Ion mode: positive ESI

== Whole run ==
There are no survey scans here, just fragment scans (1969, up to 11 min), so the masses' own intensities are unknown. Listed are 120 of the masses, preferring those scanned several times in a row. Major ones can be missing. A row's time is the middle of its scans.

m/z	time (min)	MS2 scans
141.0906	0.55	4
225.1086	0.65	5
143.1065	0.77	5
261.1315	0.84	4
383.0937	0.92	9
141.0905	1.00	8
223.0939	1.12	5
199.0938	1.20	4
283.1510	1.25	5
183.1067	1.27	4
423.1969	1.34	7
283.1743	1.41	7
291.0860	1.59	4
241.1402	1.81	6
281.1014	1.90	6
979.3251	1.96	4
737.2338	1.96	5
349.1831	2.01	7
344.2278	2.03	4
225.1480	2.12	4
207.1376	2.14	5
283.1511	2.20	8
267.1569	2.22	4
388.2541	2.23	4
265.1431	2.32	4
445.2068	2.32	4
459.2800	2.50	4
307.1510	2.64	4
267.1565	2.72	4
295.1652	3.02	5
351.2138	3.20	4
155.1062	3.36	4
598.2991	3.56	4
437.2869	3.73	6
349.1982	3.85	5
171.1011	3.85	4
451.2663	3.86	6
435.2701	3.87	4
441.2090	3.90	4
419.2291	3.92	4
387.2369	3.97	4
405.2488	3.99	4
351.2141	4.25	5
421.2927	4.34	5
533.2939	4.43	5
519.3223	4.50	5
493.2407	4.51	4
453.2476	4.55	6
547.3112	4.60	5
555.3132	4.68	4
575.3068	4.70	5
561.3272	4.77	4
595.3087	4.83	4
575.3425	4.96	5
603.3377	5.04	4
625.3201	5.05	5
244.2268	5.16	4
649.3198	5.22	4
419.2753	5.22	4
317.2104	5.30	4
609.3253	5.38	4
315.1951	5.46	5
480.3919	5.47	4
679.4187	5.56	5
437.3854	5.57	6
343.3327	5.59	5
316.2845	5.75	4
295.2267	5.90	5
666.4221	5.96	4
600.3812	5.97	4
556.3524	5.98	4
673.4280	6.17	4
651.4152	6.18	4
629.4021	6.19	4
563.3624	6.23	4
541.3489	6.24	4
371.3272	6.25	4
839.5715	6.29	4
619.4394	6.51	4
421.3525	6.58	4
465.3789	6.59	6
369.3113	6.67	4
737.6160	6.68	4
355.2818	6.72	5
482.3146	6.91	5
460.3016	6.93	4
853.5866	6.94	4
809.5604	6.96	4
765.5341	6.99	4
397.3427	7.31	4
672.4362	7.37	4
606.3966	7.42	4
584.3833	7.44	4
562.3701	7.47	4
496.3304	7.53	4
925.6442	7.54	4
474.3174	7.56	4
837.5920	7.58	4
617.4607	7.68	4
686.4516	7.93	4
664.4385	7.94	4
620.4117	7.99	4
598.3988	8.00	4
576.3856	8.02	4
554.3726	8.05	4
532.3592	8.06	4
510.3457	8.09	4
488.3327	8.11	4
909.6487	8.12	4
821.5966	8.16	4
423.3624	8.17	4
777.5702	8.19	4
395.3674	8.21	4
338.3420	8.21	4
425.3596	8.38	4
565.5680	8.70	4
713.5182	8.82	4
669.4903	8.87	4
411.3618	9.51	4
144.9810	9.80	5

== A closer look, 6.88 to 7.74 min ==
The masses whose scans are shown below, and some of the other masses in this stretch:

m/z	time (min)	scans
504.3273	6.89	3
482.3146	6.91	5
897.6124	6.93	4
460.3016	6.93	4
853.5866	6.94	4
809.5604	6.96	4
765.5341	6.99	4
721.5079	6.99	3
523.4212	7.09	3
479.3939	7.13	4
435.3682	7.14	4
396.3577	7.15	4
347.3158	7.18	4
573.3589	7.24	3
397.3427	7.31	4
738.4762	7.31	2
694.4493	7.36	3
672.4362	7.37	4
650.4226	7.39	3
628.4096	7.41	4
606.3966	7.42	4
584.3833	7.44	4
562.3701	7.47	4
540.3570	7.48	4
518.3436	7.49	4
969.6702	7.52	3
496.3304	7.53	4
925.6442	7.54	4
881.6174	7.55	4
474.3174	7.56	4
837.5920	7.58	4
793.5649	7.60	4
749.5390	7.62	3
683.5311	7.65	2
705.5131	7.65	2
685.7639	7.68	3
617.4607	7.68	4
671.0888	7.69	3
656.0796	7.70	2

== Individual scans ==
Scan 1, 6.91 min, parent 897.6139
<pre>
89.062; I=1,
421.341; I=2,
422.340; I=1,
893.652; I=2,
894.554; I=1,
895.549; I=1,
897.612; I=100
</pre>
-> Ion formula probably C44H90NaO16+. Another ion of the same compound would help confirm this.

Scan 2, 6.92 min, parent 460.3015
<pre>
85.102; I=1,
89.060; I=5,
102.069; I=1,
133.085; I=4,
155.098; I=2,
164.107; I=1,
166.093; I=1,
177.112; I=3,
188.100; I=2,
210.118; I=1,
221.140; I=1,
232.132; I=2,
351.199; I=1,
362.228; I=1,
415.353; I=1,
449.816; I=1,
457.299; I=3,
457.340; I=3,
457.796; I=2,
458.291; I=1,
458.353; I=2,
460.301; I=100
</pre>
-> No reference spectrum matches. No formula scored well. Small ions: 164.107 C10H14NO+, 89.060 C4H9O2+, 85.102 C6H13+.

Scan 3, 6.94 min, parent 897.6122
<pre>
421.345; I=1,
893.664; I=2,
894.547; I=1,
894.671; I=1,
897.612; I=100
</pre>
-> Ion formula probably C44H90NaO16+. Another ion of the same compound would help confirm this.

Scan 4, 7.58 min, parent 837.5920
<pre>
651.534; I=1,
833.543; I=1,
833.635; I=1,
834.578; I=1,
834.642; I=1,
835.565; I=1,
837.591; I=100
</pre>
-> Ion formula probably C42H86NaO14+. Another ion of the same compound would help confirm this.

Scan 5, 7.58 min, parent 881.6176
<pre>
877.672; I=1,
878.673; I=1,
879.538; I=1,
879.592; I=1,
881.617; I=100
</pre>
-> Ion formula probably C44H90NaO15+. Another ion of the same compound would help confirm this.

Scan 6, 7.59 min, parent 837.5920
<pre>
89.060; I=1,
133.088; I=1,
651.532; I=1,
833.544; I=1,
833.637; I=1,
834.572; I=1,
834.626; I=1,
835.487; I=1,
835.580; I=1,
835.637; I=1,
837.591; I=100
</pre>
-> Ion formula probably C42H86NaO14+. Another ion of the same compound would help confirm this.

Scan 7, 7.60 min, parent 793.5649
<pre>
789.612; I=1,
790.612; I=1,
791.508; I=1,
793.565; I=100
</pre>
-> Ion formula probably C40H82NaO13+. Another ion of the same compound would help confirm this.

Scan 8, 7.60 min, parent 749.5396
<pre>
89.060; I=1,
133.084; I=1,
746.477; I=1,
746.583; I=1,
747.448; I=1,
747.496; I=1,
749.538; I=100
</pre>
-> Ion formula probably C38H78NaO12+. Another ion of the same compound would help confirm this.

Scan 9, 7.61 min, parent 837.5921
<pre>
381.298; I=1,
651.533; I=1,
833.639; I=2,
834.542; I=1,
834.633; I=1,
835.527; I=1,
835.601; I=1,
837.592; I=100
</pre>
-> Ion formula probably C42H86NaO14+. Another ion of the same compound would help confirm this.

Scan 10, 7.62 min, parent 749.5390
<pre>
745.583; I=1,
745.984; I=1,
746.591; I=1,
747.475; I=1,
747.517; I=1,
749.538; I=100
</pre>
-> Ion formula probably C38H78NaO12+. Another ion of the same compound would help confirm this.

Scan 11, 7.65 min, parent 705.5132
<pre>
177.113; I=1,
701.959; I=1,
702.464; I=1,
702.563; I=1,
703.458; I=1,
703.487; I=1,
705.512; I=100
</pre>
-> Ion formula probably C36H74NaO11+. Another ion of the same compound would help confirm this.

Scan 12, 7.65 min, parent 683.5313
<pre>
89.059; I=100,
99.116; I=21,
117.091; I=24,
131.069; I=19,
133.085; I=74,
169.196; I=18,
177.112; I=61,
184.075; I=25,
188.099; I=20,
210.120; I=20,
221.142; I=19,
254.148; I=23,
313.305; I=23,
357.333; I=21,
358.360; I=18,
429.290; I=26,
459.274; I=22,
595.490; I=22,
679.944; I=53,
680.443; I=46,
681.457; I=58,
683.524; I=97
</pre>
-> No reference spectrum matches. No formula scored well. Small ions: 117.091 C6H13O2+, 89.059 C4H9O2+.

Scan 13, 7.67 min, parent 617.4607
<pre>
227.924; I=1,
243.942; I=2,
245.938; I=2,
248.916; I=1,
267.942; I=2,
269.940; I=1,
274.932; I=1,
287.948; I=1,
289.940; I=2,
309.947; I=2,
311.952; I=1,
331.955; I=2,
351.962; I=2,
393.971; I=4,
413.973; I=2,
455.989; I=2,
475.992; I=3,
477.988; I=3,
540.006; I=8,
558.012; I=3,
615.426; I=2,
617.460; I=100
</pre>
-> Ion formula probably C32H66NaO9+. Another ion of the same compound would help confirm this.

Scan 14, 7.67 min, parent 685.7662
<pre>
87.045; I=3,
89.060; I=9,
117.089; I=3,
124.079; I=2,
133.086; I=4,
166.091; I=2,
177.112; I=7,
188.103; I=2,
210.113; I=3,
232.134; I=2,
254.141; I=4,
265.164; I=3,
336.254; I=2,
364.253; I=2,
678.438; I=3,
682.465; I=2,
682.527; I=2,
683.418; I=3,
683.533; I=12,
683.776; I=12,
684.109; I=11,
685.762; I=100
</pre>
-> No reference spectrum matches. No formula scored well. Small ions: 133.086 C6H13O3+, 89.060 C4H9O2+.

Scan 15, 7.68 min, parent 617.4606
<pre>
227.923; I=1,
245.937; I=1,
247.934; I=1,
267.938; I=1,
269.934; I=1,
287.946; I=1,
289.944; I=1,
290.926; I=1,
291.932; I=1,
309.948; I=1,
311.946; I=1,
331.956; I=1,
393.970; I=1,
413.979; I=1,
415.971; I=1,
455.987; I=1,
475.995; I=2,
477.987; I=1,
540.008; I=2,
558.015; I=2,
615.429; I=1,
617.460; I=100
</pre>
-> Ion formula probably C32H66NaO9+. Another ion of the same compound would help confirm this.

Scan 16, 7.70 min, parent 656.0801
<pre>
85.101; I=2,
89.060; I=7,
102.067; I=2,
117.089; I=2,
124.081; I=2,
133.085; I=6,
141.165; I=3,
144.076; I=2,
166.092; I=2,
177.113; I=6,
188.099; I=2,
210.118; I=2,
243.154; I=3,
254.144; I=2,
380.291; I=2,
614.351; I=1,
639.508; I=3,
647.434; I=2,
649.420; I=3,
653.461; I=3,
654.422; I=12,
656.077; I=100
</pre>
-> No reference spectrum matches. No formula scored well. Small ions: 144.076 C5H10N3O2+, 89.060 C4H9O2+, 85.101 C6H13+.

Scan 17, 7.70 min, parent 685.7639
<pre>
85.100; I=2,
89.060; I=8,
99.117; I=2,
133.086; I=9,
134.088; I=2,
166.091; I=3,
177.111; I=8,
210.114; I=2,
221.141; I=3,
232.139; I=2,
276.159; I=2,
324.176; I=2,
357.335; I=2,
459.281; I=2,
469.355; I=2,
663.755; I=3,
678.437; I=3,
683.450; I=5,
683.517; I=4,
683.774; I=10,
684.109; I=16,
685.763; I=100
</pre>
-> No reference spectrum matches. No formula scored well. Small ions: 133.086 C6H13O3+, 99.117 C7H15+.

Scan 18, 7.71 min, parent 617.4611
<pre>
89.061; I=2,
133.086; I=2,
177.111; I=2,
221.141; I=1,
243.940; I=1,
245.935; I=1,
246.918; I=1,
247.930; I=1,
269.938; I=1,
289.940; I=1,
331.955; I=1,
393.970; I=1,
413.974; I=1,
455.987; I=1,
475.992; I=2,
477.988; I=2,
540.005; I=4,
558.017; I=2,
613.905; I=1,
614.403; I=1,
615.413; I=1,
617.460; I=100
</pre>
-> The ion is C32H66NaO9+. Another ion of the same compound would help confirm this.

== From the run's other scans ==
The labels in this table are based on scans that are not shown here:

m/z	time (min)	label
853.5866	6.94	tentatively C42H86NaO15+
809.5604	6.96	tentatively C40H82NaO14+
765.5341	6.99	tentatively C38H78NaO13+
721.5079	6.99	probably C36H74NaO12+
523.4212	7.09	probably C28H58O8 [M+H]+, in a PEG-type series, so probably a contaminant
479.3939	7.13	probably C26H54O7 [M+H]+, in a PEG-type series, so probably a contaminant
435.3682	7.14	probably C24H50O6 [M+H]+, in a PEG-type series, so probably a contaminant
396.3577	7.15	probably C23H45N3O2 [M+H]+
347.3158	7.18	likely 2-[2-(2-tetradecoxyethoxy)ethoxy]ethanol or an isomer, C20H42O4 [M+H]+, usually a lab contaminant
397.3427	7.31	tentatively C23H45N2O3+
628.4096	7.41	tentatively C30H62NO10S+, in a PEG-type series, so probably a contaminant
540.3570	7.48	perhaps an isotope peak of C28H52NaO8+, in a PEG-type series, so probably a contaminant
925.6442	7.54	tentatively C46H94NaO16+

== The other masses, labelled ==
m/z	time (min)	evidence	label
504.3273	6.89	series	likely an ethoxylated polymer, in a series 44.026 Da apart in neutral mass
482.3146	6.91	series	likely an ethoxylated polymer, in a series 44.026 Da apart in neutral mass
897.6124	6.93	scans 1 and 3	tentatively C44H90NaO16+
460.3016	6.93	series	likely an ethoxylated polymer, in a series 44.026 Da apart in neutral mass
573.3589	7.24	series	likely an ethoxylated polymer, in a series 44.026 Da apart in neutral mass
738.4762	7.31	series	likely an ethoxylated polymer, in a series 44.026 Da apart in neutral mass
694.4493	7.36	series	likely an ethoxylated polymer, in a series 44.026 Da apart in neutral mass
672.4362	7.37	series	likely an ethoxylated polymer, in a series 44.026 Da apart in neutral mass
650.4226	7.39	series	likely an ethoxylated polymer, in a series 44.026 Da apart in neutral mass
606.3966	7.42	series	likely an ethoxylated polymer, in a series 44.026 Da apart in neutral mass
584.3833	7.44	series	likely an ethoxylated polymer, in a series 44.026 Da apart in neutral mass
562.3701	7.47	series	likely an ethoxylated polymer, in a series 44.026 Da apart in neutral mass
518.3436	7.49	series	likely an ethoxylated polymer, in a series 44.026 Da apart in neutral mass
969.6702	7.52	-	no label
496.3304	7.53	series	likely an ethoxylated polymer, in a series 44.026 Da apart in neutral mass
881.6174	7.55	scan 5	tentatively C44H90NaO15+
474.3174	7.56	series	likely an ethoxylated polymer, in a series 44.026 Da apart in neutral mass
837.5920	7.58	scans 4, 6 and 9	tentatively C42H86NaO14+
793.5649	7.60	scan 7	tentatively C40H82NaO13+
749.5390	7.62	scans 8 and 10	tentatively C38H78NaO12+
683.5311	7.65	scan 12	no label
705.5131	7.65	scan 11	tentatively C36H74NaO11+
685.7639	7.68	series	likely an ethoxylated polymer, in a series 44.026 Da apart in neutral mass
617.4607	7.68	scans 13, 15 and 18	tentatively C32H66NaO9+
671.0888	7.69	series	likely an ethoxylated polymer, in a series 44.026 Da apart in neutral mass
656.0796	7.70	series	likely an ethoxylated polymer, in a series 44.026 Da apart in neutral mass